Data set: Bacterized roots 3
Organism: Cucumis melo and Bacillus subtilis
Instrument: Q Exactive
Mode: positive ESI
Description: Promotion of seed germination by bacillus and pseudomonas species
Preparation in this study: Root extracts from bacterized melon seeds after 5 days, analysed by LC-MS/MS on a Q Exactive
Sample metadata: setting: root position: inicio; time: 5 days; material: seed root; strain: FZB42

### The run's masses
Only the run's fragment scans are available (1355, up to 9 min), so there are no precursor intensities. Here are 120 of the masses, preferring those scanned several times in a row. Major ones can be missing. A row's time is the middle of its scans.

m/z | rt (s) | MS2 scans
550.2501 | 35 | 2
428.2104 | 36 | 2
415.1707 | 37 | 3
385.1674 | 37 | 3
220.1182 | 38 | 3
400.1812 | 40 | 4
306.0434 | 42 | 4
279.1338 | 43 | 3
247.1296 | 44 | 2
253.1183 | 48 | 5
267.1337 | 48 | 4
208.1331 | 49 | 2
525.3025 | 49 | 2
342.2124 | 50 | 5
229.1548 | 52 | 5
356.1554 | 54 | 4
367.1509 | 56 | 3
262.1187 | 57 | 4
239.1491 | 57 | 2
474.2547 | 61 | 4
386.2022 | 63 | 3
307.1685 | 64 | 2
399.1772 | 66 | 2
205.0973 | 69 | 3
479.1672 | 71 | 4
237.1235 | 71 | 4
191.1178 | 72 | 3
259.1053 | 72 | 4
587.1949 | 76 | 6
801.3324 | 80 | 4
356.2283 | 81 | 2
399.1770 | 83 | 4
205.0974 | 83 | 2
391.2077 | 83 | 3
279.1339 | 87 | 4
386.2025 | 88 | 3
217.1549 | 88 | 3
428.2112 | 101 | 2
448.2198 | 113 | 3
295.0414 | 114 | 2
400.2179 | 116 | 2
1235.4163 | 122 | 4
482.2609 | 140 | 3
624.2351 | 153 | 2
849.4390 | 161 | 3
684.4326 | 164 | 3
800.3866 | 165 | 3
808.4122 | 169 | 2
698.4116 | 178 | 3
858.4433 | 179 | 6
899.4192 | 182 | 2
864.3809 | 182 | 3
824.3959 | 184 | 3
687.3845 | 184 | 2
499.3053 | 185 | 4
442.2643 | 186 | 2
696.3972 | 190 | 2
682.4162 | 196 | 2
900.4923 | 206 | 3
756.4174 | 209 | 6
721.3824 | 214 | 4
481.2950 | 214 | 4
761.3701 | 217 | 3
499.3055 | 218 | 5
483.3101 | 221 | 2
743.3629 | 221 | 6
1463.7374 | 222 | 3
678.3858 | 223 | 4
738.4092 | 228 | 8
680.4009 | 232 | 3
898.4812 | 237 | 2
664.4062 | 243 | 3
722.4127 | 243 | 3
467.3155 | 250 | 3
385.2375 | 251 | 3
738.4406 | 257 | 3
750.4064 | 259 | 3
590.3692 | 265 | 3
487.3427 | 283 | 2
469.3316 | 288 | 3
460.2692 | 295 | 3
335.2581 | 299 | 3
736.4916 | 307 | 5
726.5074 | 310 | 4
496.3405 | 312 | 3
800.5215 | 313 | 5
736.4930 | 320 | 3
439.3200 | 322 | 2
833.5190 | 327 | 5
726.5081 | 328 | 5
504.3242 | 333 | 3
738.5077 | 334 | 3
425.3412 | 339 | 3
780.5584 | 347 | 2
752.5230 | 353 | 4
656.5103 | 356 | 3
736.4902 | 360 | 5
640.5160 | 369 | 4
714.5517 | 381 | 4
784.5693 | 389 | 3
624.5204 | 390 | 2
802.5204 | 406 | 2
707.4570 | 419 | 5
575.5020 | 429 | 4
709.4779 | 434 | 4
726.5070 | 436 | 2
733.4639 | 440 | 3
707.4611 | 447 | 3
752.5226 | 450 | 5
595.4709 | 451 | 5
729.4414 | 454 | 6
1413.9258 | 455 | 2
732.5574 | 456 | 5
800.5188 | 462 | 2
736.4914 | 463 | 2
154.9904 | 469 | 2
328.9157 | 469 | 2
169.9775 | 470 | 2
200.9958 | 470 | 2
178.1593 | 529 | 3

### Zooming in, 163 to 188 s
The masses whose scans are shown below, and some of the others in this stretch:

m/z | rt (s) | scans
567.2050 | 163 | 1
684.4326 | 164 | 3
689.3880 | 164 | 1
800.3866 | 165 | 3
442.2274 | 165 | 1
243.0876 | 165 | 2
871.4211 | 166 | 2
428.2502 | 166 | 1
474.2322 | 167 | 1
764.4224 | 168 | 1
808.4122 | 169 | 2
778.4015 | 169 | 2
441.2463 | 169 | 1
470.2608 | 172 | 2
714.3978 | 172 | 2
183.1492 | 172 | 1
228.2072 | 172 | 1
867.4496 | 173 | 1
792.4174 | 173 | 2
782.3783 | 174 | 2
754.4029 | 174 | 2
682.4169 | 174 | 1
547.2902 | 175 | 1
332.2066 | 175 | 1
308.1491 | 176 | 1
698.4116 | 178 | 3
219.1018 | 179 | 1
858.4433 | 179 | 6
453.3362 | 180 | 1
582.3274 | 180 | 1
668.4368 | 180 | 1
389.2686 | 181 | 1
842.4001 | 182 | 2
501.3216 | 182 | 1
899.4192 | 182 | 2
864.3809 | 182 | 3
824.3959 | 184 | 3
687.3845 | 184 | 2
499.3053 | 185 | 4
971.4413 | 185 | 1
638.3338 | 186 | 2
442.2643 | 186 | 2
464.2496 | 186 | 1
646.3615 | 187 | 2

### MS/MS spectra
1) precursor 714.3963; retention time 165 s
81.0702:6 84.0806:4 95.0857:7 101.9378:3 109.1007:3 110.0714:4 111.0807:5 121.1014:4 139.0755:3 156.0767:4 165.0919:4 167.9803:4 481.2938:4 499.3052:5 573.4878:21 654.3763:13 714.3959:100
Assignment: Best ion formula, uncertain: C36H58NO13+. What was isolated is the M+2 isotope of that ion.

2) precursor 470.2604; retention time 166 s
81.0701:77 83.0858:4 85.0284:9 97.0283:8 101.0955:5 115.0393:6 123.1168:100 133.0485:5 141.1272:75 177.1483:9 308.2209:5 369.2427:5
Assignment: Best ion formula, uncertain: C20H40NO11+. Confidence 0.73.
Peaks:
- 308.2209: C18H30NO3+
- 177.1483: C9H21O3+
- 141.1272: C9H17O+
- 123.1168: C9H15+
- 115.0393: C5H7O3+
- 101.0955: C6H13O+
- 97.0283: C5H5O2+
- 85.0284: C4H5O2+
- 83.0858: C6H11+
- 81.0701: C6H9+

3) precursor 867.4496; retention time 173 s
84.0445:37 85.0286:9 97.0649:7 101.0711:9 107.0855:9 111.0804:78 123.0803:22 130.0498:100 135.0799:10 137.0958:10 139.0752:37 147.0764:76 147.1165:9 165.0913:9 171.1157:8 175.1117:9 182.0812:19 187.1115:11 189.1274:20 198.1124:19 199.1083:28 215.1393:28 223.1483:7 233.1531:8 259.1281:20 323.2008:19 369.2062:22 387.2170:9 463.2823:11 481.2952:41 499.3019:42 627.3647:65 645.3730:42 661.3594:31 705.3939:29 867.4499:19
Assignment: Likely formula C43H66N2O16 ([M+H]+, ion C43H67N2O16+). Confidence 0.98.
Peaks:
- 867.4499: C43H67N2O16+ precursor
- 705.3939: C37H57N2O11+
- 661.3594: C36H53O11+
- 645.3730: C35H53N2O9+
- 499.3019: C25H43N2O8+
- 481.2952: C30H41O5+
- 387.2170: C23H31O5+
- 369.2062: C23H29O4+
- 323.2008: C22H27O2+
- 259.1281: C11H19N2O5+
- 233.1531: C15H21O2+
- 223.1483: C17H19+
- 215.1393: C10H19N2O3+
- 199.1083: C9H15N2O3+
- 198.1124: C10H16NO3+
- 189.1274: C13H17O+
- 187.1115: C13H15O+
- 182.0812: C9H12NO3+
- 175.1117: C12H15O+
- 165.0913: C10H13O2+
- 147.1165: C11H15+
- 147.0764: C5H11N2O3+
- 139.0752: C8H11O2+
- 137.0958: C9H13O+
- 135.0799: C9H11O+
- 130.0498: C5H8NO3+
- 123.0803: C8H11O+
- 111.0804: C7H11O+
- 107.0855: C8H11+
- 101.0711: C4H9N2O+
- 97.0649: C6H9O+
- 85.0286: C4H5O2+
- 84.0445: C4H6NO+

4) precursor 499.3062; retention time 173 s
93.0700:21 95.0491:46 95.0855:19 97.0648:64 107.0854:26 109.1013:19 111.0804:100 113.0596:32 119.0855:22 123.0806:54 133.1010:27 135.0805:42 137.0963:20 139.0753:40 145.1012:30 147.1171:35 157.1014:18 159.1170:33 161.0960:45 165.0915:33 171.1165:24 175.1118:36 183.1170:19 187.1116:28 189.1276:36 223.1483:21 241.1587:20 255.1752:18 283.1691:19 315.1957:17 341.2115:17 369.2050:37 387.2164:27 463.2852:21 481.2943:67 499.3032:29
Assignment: The ion is C30H43O6+. Confidence 1.00. Class: Steroids and steroid derivatives.
Peaks:
- 499.3032: C30H43O6+ precursor
- 481.2943: C30H41O5+
- 463.2852: C30H39O4+
- 387.2164: C23H31O5+
- 369.2050: C23H29O4+
- 341.2115: C22H29O3+
- 315.1957: C20H27O3+
- 283.1691: C19H23O2+
- 255.1752: C18H23O+
- 241.1587: C17H21O+
- 223.1483: C17H19+
- 189.1276: C13H17O+
- 187.1116: C13H15O+
- 183.1170: C14H15+
- 175.1118: C12H15O+
- 171.1165: C13H15+
- 165.0915: C10H13O2+
- 161.0960: C11H13O+
- 159.1170: C12H15+
- 157.1014: C12H13+
- 147.1171: C11H15+
- 145.1012: C11H13+
- 139.0753: C8H11O2+
- 137.0963: C9H13O+
- 135.0805: C9H11O+
- 133.1010: C10H13+
- 123.0806: C8H11O+
- 119.0855: C9H11+
- 113.0596: C6H9O2+
- 111.0804: C7H11O+
- 109.1013: C8H13+
- 107.0854: C8H11+
- 97.0648: C6H9O+
- 95.0855: C7H11+
- 95.0491: C6H7O+
- 93.0700: C7H9+

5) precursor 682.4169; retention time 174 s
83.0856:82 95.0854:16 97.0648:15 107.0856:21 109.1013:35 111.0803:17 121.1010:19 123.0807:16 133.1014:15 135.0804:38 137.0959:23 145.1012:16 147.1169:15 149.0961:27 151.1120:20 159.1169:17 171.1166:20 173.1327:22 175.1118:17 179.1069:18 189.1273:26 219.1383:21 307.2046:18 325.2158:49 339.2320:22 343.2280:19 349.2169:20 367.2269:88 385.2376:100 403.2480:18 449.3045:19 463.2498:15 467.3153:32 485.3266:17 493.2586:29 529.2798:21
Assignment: Likely formula C36H56O11 ([M+NH4]+, ion C36H60NO11+). Confidence 0.96.
Peaks:
- 485.3266: C30H45O5+
- 403.2480: C24H35O5+
- 385.2376: C24H33O4+
- 367.2269: C24H31O3+
- 349.2169: C24H29O2+
- 343.2280: C22H31O3+
- 339.2320: C23H31O2+
- 325.2158: C22H29O2+
- 307.2046: C22H27O+
- 219.1383: C14H19O2+
- 189.1273: C13H17O+
- 179.1069: C11H15O2+
- 175.1118: C12H15O+
- 173.1327: C13H17+
- 171.1166: C13H15+
- 159.1169: C12H15+
- 151.1120: C10H15O+
- 149.0961: C10H13O+
- 147.1169: C11H15+
- 145.1012: C11H13+
- 137.0959: C9H13O+
- 135.0804: C9H11O+
- 133.1014: C10H13+
- 123.0807: C8H11O+
- 121.1010: C9H13+
- 111.0803: C7H11O+
- 109.1013: C8H13+
- 107.0856: C8H11+
- 97.0648: C6H9O+
- 95.0854: C7H11+
- 83.0856: C6H11+

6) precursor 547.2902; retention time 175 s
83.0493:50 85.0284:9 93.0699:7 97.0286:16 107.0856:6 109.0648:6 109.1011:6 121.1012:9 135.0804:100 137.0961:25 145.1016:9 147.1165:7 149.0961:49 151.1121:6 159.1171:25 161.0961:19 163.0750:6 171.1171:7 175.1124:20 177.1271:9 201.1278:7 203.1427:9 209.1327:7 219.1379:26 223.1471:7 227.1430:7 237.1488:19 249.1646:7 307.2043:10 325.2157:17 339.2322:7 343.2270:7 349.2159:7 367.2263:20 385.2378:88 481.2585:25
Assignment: The ion is C30H43O9+. Confidence 0.97. Class: Steroids and steroid derivatives.
Peaks:
- 481.2585: C29H37O6+
- 385.2378: C24H33O4+
- 367.2263: C24H31O3+
- 349.2159: C24H29O2+
- 343.2270: C22H31O3+
- 339.2322: C23H31O2+
- 325.2157: C22H29O2+
- 307.2043: C22H27O+
- 249.1646: C19H21+
- 237.1488: C14H21O3+
- 227.1430: C16H19O+
- 223.1471: C17H19+
- 219.1379: C14H19O2+
- 209.1327: C16H17+
- 203.1427: C14H19O+
- 201.1278: C14H17O+
- 177.1271: C12H17O+
- 175.1124: C12H15O+
- 171.1171: C13H15+
- 163.0750: C10H11O2+
- 161.0961: C11H13O+
- 159.1171: C12H15+
- 151.1121: C10H15O+
- 149.0961: C10H13O+
- 147.1165: C11H15+
- 145.1016: C11H13+
- 137.0961: C9H13O+
- 135.0804: C9H11O+
- 121.1012: C9H13+
- 109.1011: C8H13+
- 109.0648: C7H9O+
- 107.0856: C8H11+
- 97.0286: C5H5O2+
- 93.0699: C7H9+
- 85.0284: C4H5O2+
- 83.0493: C5H7O+

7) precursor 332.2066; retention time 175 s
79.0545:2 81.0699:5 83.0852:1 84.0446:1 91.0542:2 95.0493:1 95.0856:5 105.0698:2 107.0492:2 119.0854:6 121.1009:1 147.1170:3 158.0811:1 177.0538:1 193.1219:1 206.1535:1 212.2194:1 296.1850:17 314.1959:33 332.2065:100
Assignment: The ion is C16H30NO6+. Confidence 0.99.
Peaks:
- 332.2065: C16H30NO6+ precursor
- 314.1959: C16H28NO5+
- 296.1850: C16H26NO4+
- 147.1170: C11H15+
- 119.0854: C9H11+
- 107.0492: C7H7O+
- 105.0698: C8H9+
- 95.0856: C7H11+
- 91.0542: C7H7+
- 81.0699: C6H9+
- 79.0545: C6H7+

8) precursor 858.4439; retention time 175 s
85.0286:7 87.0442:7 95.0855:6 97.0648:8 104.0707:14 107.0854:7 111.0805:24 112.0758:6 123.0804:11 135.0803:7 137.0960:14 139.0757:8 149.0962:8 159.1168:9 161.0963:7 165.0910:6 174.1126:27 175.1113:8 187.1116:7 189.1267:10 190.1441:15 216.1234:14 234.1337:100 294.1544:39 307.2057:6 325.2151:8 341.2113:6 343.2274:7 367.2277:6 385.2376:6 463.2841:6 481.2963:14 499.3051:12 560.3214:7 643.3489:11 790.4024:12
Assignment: The ion is C42H68NO17+. Confidence 0.92. Class: Steroids and steroid derivatives.
Peaks:
- 790.4024: C41H60NO14+
- 560.3214: C31H46NO8+
- 499.3051: C30H43O6+
- 481.2963: C30H41O5+
- 463.2841: C30H39O4+
- 385.2376: C24H33O4+
- 367.2277: C24H31O3+
- 343.2274: C22H31O3+
- 341.2113: C22H29O3+
- 325.2151: C22H29O2+
- 307.2057: C22H27O+
- 294.1544: C12H24NO7+
- 234.1337: C10H20NO5+
- 216.1234: C10H18NO4+
- 190.1441: C9H20NO3+
- 189.1267: C13H17O+
- 187.1116: C13H15O+
- 175.1113: C12H15O+
- 174.1126: C8H16NO3+
- 165.0910: C10H13O2+
- 161.0963: C11H13O+
- 159.1168: C12H15+
- 149.0962: C10H13O+
- 139.0757: C8H11O2+
- 137.0960: C9H13O+
- 135.0803: C9H11O+
- 123.0804: C8H11O+
- 112.0758: C6H10NO+
- 111.0805: C7H11O+
- 107.0854: C8H11+
- 104.0707: C4H10NO2+
- 97.0648: C6H9O+
- 95.0855: C7H11+
- 87.0442: C4H7O2+
- 85.0286: C4H5O2+

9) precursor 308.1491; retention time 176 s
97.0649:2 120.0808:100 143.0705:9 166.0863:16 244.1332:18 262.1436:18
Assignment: Likely formula C16H21NO5 ([M+H]+, ion C16H22NO5+). Confidence 1.00. Class: Carboxylic acids and derivatives.
Ranked candidates for C16H21NO5 [M+H]+:
- 7-[[(1S)-1-carboxy-2-phenylethyl]amino]-7-oxoheptanoic acid, O=C(O)CCCCCC(=O)NC(Cc1ccccc1)C(=O)O (in silico): 0.23
- not listed: 0.77
Peaks:
- 262.1436: C15H20NO3+
- 244.1332: C15H18NO2+
- 166.0863: C9H12NO2+
- 143.0705: C7H11O3+
- 120.0808: C8H10N+

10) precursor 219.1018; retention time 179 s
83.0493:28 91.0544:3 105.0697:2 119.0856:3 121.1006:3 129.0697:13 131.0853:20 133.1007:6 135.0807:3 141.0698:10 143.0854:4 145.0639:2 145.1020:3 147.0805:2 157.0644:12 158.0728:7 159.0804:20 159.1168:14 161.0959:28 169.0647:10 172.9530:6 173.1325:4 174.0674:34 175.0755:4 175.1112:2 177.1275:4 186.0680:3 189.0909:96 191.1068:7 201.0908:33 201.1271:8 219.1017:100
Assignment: The ion is C13H15O3+. Confidence 1.00.
Peaks:
- 219.1017: C13H15O3+ precursor
- 201.0908: C13H13O2+
- 191.1068: C12H15O2+
- 189.0909: C12H13O2+
- 175.0755: C11H11O2+
- 174.0674: C11H10O2+•
- 169.0647: C12H9O+
- 161.0959: C11H13O+
- 159.0804: C11H11O+
- 157.0644: C11H9O+
- 141.0698: C11H9+
- 133.1007: C10H13+
- 131.0853: C10H11+
- 129.0697: C10H9+
- 83.0493: C5H7O+

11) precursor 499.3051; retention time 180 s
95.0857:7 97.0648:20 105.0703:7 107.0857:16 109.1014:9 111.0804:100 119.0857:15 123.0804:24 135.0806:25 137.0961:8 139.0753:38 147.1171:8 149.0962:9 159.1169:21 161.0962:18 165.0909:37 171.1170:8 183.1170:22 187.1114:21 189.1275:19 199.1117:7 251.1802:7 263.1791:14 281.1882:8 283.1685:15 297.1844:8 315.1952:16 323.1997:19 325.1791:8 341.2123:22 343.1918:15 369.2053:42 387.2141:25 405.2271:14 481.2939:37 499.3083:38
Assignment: The ion is C30H43O6+. Confidence 1.00.
Peaks:
- 499.3083: C30H43O6+ precursor
- 481.2939: C30H41O5+
- 405.2271: C23H33O6+
- 369.2053: C23H29O4+
- 343.1918: C21H27O4+
- 341.2123: C22H29O3+
- 325.1791: C21H25O3+
- 323.1997: C22H27O2+
- 315.1952: C20H27O3+
- 297.1844: C20H25O2+
- 283.1685: C19H23O2+
- 263.1791: C20H23+
- 251.1802: C19H23+
- 199.1117: C14H15O+
- 189.1275: C13H17O+
- 187.1114: C13H15O+
- 183.1170: C14H15+
- 171.1170: C13H15+
- 165.0909: C10H13O2+
- 161.0962: C11H13O+
- 159.1169: C12H15+
- 149.0962: C10H13O+
- 147.1171: C11H15+
- 139.0753: C8H11O2+
- 137.0961: C9H13O+
- 135.0806: C9H11O+
- 123.0804: C8H11O+
- 119.0857: C9H11+
- 111.0804: C7H11O+
- 109.1014: C8H13+
- 107.0857: C8H11+
- 105.0703: C8H9+
- 97.0648: C6H9O+
- 95.0857: C7H11+

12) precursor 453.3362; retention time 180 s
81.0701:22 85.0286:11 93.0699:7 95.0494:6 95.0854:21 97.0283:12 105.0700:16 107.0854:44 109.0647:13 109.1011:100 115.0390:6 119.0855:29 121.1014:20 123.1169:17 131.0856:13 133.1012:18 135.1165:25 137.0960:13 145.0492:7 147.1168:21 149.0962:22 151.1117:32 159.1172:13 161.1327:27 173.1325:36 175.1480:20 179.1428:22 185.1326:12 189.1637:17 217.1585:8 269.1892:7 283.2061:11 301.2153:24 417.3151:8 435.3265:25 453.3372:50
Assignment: The ion is C30H45O3+. Confidence 1.00.
Peaks:
- 453.3372: C30H45O3+ precursor
- 435.3265: C30H43O2+
- 417.3151: C30H41O+
- 301.2153: C20H29O2+
- 283.2061: C20H27O+
- 269.1892: C19H25O+
- 217.1585: C15H21O+
- 189.1637: C14H21+
- 185.1326: C14H17+
- 179.1428: C12H19O+
- 175.1480: C13H19+
- 173.1325: C13H17+
- 161.1327: C12H17+
- 159.1172: C12H15+
- 151.1117: C10H15O+
- 149.0962: C10H13O+
- 147.1168: C11H15+
- 137.0960: C9H13O+
- 135.1165: C10H15+
- 133.1012: C10H13+
- 131.0856: C10H11+
- 123.1169: C9H15+
- 121.1014: C9H13+
- 119.0855: C9H11+
- 115.0390: C5H7O3+
- 109.1011: C8H13+
- 109.0647: C7H9O+
- 107.0854: C8H11+
- 105.0700: C8H9+
- 97.0283: C5H5O2+
- 95.0854: C7H11+
- 95.0494: C6H7O+
- 93.0699: C7H9+
- 85.0286: C4H5O2+
- 81.0701: C6H9+

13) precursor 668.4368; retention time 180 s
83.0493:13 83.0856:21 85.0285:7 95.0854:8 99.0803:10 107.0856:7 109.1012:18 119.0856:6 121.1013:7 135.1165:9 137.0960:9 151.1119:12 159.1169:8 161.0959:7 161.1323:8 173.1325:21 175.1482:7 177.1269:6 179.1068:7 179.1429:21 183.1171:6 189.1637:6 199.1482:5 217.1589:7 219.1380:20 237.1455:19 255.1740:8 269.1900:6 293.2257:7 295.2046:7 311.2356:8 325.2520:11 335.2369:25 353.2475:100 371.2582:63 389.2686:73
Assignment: Likely formula C36H58O10 ([M+NH4]+, ion C36H62NO10+). Confidence 0.90. Class: Steroids and steroid derivatives.
Peaks:
- 389.2686: C24H37O4+
- 371.2582: C24H35O3+
- 353.2475: C24H33O2+
- 335.2369: C24H31O+
- 325.2520: C23H33O+
- 311.2356: C22H31O+
- 295.2046: C21H27O+
- 293.2257: C22H29+
- 269.1900: C19H25O+
- 255.1740: C18H23O+
- 219.1380: C14H19O2+
- 217.1589: C15H21O+
- 199.1482: C15H19+
- 189.1637: C14H21+
- 183.1171: C14H15+
- 179.1429: C12H19O+
- 179.1068: C11H15O2+
- 177.1269: C12H17O+
- 175.1482: C13H19+
- 173.1325: C13H17+
- 161.1323: C12H17+
- 161.0959: C11H13O+
- 159.1169: C12H15+
- 151.1119: C10H15O+
- 137.0960: C9H13O+
- 135.1165: C10H15+
- 121.1013: C9H13+
- 119.0856: C9H11+
- 109.1012: C8H13+
- 107.0856: C8H11+
- 99.0803: C6H11O+
- 95.0854: C7H11+
- 85.0285: C4H5O2+
- 83.0856: C6H11+
- 83.0493: C5H7O+

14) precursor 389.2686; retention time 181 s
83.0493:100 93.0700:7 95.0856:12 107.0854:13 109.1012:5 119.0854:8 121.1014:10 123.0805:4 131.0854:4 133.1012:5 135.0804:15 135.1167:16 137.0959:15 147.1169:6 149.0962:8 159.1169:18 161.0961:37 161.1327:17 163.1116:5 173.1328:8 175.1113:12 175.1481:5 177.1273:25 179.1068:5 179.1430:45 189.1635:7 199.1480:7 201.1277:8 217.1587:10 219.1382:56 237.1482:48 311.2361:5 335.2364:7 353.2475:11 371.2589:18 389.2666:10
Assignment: The ion is C24H37O4+. Confidence 0.99.
Peaks:
- 389.2666: C24H37O4+ precursor
- 371.2589: C24H35O3+
- 353.2475: C24H33O2+
- 335.2364: C24H31O+
- 311.2361: C22H31O+
- 237.1482: C14H21O3+
- 219.1382: C14H19O2+
- 217.1587: C15H21O+
- 201.1277: C14H17O+
- 199.1480: C15H19+
- 189.1635: C14H21+
- 179.1430: C12H19O+
- 179.1068: C11H15O2+
- 177.1273: C12H17O+
- 175.1481: C13H19+
- 175.1113: C12H15O+
- 173.1328: C13H17+
- 163.1116: C11H15O+
- 161.1327: C12H17+
- 161.0961: C11H13O+
- 159.1169: C12H15+
- 149.0962: C10H13O+
- 147.1169: C11H15+
- 137.0959: C9H13O+
- 135.1167: C10H15+
- 135.0804: C9H11O+
- 133.1012: C10H13+
- 131.0854: C10H11+
- 123.0805: C8H11O+
- 121.1014: C9H13+
- 119.0854: C9H11+
- 109.1012: C8H13+
- 107.0854: C8H11+
- 95.0856: C7H11+
- 93.0700: C7H9+
- 83.0493: C5H7O+

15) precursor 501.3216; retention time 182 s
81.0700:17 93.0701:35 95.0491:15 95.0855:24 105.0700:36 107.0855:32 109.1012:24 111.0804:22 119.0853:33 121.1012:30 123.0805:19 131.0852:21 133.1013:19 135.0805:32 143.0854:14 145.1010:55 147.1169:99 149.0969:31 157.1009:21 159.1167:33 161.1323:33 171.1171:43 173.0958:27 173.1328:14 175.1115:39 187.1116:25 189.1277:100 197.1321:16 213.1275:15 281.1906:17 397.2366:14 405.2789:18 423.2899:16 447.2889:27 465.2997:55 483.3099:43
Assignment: Likely formula C30H44O6 ([M+H]+, ion C30H45O6+). Confidence 0.91.
Peaks:
- 483.3099: C30H43O5+
- 465.2997: C30H41O4+
- 447.2889: C30H39O3+
- 423.2899: C28H39O3+
- 405.2789: C28H37O2+
- 397.2366: C25H33O4+
- 281.1906: C20H25O+
- 213.1275: C15H17O+
- 197.1321: C15H17+
- 189.1277: C13H17O+
- 187.1116: C13H15O+
- 175.1115: C12H15O+
- 173.1328: C13H17+
- 173.0958: C12H13O+
- 171.1171: C13H15+
- 161.1323: C12H17+
- 159.1167: C12H15+
- 157.1009: C12H13+
- 149.0969: C10H13O+
- 147.1169: C11H15+
- 145.1010: C11H13+
- 143.0854: C11H11+
- 135.0805: C9H11O+
- 133.1013: C10H13+
- 131.0852: C10H11+
- 123.0805: C8H11O+
- 121.1012: C9H13+
- 119.0853: C9H11+
- 111.0804: C7H11O+
- 109.1012: C8H13+
- 107.0855: C8H11+
- 105.0700: C8H9+
- 95.0855: C7H11+
- 95.0491: C6H7O+
- 93.0701: C7H9+
- 81.0700: C6H9+

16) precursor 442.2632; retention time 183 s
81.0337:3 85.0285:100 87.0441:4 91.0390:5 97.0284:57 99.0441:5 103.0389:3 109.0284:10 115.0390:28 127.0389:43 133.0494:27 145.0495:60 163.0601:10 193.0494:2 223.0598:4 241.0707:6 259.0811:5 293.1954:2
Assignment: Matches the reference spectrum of 2-octoxy-6-[[(2S,3R,4S,5R)-3,4,5-trihydroxyoxan-2-yl]oxymethyl]oxane-3,4,5-triol. Formula C19H36O10, ion [M+NH4]+, structure CCCCCCCCOC1OC(COC2OCC(O)C(O)C2O)C(O)C(O)C1O. No standard was run, so an isomer is possible.
Peaks:
- 293.1954: C14H29O6+
- 241.0707: C11H13O6+
- 223.0598: C11H11O5+
- 193.0494: C10H9O4+
- 163.0601: C6H11O5+
- 145.0495: C6H9O4+
- 133.0494: C5H9O4+
- 127.0389: C6H7O3+
- 115.0390: C5H7O3+
- 109.0284: C6H5O2+
- 103.0389: C4H7O3+
- 99.0441: C5H7O2+
- 97.0284: C5H5O2+
- 91.0390: C3H7O3+
- 87.0441: C4H7O2+
- 85.0285: C4H5O2+

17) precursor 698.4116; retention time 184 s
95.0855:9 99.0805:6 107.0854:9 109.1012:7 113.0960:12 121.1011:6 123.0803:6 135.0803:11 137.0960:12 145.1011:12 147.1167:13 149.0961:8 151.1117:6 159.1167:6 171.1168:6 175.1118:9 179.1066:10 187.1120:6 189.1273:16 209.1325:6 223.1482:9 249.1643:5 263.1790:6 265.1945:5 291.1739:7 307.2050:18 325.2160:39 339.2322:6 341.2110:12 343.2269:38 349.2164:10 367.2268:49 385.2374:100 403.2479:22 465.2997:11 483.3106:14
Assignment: Likely formula C36H56O12 ([M+NH4]+, ion C36H60NO12+). Confidence 1.00. Class: Steroids and steroid derivatives.
Ranked candidates for C36H56O12 [M+NH4]+:
- CC(C)(O)C=CC(O)C(C)(O)C1C(O)CC2(C)C3CC=C4C(CC(OC5OC(CO)C(O)C(O)C5O)C(=O)C4(C)C)C3(C)C(=O)CC12C (in silico): 0.11
- CC1(C)C(=O)C(OC2OC(CO)C(O)C(O)C2O)CC2C1=CCC1C2(C)C(=O)CC2(C)C(C3(C)OC(C(C)(C)O)CC3O)C(O)CC12C: 0.06
- CC(=CC1CC(C)(O)C2C(CC3(C)C4C(O)C=C5C(CC(OC6OC(CO)C(O)C(O)C6O)C(O)C5(C)C)C4(C)C(=O)CC23C)O1)CO: 0.04
- not listed: 0.79
Peaks:
- 403.2479: C24H35O5+
- 385.2374: C24H33O4+
- 367.2268: C24H31O3+
- 349.2164: C24H29O2+
- 343.2269: C22H31O3+
- 341.2110: C22H29O3+
- 339.2322: C23H31O2+
- 325.2160: C22H29O2+
- 307.2050: C22H27O+
- 291.1739: C21H23O+
- 265.1945: C20H25+
- 263.1790: C20H23+
- 249.1643: C19H21+
- 223.1482: C17H19+
- 209.1325: C16H17+
- 189.1273: C13H17O+
- 187.1120: C13H15O+
- 179.1066: C11H15O2+
- 175.1118: C12H15O+
- 171.1168: C13H15+
- 159.1167: C12H15+
- 151.1117: C10H15O+
- 149.0961: C10H13O+
- 147.1167: C11H15+
- 145.1011: C11H13+
- 137.0960: C9H13O+
- 135.0803: C9H11O+
- 123.0803: C8H11O+
- 121.1011: C9H13+
- 113.0960: C7H13O+
- 109.1012: C8H13+
- 107.0854: C8H11+
- 99.0805: C6H11O+
- 95.0855: C7H11+

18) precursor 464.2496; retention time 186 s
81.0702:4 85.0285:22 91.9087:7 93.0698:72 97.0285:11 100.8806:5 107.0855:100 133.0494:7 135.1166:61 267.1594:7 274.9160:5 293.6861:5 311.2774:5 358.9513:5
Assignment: CC1(C)C2CC=C(COC3OC(COC4OCC(O)(CO)C4O)C(O)C(O)C3O)C1C2 or a close isomer (C21H34O10, [M+NH4]+). Confidence 0.93. Class: Prenol lipids.
Ranked candidates for C21H34O10 [M+NH4]+:
- CC1(C)C2CC=C(COC3OC(COC4OC(CO)C(O)C4O)C(O)C(O)C3O)C1C2: 0.09
- CC1(C)C2CC=C(COC3OC(COC4OCC(O)(CO)C4O)C(O)C(O)C3O)C1C2: 0.09
- CC1(C)C2C=C(COC3OC(COC4OCC(O)(CO)C4O)C(O)C(O)C3O)CC1C2: 0.08
- CC1(C)C2CC=C(COC3OC(COC4OCC(O)C(O)C4O)C(O)C(O)C3O)C1C2: 0.05
- not listed: 0.69
Peaks:
- 267.1594: C15H23O4+
- 135.1166: C10H15+
- 133.0494: C5H9O4+
- 107.0855: C8H11+
- 97.0285: C5H5O2+
- 93.0698: C7H9+
- 85.0285: C4H5O2+
- 81.0702: C6H9+

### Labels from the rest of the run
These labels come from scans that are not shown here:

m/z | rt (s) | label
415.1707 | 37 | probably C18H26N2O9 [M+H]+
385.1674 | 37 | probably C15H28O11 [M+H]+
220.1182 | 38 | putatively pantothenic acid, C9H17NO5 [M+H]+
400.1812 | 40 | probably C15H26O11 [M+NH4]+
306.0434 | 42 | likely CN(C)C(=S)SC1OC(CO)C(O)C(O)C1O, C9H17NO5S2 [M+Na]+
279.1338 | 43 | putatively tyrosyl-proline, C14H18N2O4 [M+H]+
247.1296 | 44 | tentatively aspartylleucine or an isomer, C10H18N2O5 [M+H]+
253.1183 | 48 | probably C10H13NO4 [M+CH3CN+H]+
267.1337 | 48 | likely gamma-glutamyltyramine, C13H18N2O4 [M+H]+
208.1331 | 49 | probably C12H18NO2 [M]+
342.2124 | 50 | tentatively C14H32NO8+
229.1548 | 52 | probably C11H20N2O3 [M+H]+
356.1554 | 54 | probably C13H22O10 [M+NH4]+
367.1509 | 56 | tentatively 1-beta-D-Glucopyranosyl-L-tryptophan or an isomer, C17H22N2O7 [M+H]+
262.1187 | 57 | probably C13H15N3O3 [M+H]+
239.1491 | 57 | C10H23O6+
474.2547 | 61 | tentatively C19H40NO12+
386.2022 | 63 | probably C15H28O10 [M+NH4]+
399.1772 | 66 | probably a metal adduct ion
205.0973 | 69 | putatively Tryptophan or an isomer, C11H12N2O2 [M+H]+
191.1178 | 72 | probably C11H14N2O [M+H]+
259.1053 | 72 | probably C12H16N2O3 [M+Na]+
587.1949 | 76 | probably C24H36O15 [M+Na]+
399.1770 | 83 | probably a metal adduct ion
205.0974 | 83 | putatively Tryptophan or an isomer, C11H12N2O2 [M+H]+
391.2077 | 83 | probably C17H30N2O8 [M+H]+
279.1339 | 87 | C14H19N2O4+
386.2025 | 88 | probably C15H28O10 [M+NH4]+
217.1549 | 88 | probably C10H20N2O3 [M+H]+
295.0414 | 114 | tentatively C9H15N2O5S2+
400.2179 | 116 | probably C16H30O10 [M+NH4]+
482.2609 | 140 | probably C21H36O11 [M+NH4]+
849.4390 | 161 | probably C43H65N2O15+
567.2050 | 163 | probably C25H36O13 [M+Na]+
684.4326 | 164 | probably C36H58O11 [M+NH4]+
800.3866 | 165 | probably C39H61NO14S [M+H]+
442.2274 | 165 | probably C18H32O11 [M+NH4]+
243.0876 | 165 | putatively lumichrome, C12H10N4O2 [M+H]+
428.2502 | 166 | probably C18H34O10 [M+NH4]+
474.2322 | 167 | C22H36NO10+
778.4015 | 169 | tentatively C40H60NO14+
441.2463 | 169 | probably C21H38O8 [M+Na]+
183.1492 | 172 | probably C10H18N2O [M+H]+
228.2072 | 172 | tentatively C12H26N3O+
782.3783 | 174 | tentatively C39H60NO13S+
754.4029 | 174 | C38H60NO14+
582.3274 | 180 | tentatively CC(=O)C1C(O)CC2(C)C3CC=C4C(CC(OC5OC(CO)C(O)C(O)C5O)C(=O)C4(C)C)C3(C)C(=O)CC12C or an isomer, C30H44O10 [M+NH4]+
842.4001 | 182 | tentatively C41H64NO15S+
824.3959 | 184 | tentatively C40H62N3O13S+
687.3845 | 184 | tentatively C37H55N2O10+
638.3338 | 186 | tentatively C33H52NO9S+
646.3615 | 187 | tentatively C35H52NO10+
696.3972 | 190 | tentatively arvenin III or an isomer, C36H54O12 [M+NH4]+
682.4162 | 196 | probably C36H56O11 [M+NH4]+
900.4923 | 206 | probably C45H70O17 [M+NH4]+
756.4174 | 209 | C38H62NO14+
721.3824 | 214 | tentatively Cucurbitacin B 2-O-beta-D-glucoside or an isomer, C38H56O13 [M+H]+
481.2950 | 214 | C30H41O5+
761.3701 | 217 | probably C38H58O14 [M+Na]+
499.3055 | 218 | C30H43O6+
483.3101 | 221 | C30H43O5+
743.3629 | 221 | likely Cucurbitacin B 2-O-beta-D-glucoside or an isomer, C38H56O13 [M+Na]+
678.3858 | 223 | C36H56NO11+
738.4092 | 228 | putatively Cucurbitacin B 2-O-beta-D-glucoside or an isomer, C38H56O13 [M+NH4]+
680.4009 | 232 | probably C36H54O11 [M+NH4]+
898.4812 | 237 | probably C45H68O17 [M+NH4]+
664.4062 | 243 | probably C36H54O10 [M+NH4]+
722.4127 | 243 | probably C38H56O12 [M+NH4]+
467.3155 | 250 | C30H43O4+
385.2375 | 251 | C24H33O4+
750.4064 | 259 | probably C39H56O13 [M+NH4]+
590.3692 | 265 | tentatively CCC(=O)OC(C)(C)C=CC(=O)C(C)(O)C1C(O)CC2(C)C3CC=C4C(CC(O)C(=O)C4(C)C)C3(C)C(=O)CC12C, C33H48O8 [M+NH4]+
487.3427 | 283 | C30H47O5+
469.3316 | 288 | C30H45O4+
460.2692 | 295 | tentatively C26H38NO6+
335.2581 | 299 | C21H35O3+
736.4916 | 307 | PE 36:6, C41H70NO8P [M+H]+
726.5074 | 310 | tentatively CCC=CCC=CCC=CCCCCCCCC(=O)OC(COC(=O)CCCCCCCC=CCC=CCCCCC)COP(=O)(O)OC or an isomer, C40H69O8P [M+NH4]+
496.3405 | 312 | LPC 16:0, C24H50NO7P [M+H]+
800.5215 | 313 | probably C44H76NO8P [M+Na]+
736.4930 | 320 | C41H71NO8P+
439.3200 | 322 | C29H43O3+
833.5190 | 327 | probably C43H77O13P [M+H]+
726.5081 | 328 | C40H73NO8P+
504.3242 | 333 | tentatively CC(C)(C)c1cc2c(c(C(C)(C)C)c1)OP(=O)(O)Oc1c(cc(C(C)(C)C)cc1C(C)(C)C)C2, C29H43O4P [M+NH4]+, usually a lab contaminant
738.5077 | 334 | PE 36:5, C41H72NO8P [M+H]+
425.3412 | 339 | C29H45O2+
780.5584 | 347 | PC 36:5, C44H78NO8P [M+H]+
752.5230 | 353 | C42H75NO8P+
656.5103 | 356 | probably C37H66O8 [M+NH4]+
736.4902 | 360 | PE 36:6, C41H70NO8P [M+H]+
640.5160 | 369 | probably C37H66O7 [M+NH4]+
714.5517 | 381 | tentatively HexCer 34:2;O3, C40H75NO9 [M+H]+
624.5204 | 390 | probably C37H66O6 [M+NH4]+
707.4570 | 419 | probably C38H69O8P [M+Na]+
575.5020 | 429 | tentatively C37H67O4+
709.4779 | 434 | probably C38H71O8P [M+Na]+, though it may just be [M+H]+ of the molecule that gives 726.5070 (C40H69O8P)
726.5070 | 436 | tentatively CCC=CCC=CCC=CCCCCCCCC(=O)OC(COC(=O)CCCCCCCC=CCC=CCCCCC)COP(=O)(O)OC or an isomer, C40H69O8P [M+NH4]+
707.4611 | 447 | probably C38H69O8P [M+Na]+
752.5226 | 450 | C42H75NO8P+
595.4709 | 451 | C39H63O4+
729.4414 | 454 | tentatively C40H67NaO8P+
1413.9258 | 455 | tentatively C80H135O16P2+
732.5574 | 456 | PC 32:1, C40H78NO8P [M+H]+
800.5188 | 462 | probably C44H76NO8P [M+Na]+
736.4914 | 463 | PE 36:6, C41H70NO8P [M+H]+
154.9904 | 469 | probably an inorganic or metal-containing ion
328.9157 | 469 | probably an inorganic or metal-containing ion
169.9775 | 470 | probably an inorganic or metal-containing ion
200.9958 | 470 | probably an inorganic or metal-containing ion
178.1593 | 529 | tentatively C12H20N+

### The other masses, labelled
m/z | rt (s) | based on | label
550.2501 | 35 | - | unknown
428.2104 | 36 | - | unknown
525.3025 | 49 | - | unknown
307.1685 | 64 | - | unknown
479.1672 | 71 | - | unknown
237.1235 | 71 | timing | probably [M+H]+ of the molecule that gives 259.1053 (C12H16N2O3)
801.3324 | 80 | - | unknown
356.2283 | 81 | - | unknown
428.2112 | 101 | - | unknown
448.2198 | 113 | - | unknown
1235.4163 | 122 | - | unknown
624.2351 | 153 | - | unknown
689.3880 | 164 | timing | probably [M+Na]+ of the molecule that gives 684.4326 (C36H58O11)
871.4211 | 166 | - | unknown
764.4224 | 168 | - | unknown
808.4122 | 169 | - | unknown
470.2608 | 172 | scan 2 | tentatively C20H40NO11+
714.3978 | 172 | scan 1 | perhaps an isotope peak of C36H58NO13+
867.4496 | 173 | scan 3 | probably C43H66N2O16 [M+H]+
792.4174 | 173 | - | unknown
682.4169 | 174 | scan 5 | probably C36H56O11 [M+NH4]+
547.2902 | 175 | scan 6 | C30H43O9+
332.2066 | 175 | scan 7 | C16H30NO6+
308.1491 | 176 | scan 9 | probably C16H21NO5 [M+H]+
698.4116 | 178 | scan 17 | probably C36H56O12 [M+NH4]+
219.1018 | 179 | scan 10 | C13H15O3+
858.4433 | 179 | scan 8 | C42H68NO17+
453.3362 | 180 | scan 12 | C30H45O3+
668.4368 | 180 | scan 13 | probably C36H58O10 [M+NH4]+
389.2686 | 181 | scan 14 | C24H37O4+
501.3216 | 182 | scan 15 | probably C30H44O6 [M+H]+
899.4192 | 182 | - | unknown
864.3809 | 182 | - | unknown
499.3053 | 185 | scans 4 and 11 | C30H43O6+
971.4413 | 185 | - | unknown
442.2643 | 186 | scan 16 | putatively 2-octoxy-6-[[(2S,3R,4S,5R)-3,4,5-trihydroxyoxan-2-yl]oxymethyl]oxane-3,4,5-triol or an isomer, C19H36O10 [M+NH4]+
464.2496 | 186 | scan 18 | CC1(C)C2CC=C(COC3OC(COC4OCC(O)(CO)C4O)C(O)C(O)C3O)C1C2 or an isomer, C21H34O10 [M+NH4]+
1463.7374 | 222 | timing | probably [2M+Na]+ of the molecule that gives 743.3629 (likely Cucurbitacin B 2-O-beta-D-glucoside or an isomer)
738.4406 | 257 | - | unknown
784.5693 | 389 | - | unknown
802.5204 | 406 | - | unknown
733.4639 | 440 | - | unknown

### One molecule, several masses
- At 72 s, 2 masses probably come from one molecule, C12H16N2O3: 259.1053 [M+Na]+ and 237.1235 [M+H]+.
- At 164 s, 2 masses probably come from one molecule, C36H58O11: 684.4326 [M+NH4]+ and 689.3880 [M+Na]+.
- At 221 s, 2 masses probably come from one molecule, likely Cucurbitacin B 2-O-beta-D-glucoside or an isomer (C38H56O13): 743.3629 [M+Na]+ and 1463.7374 [2M+Na]+.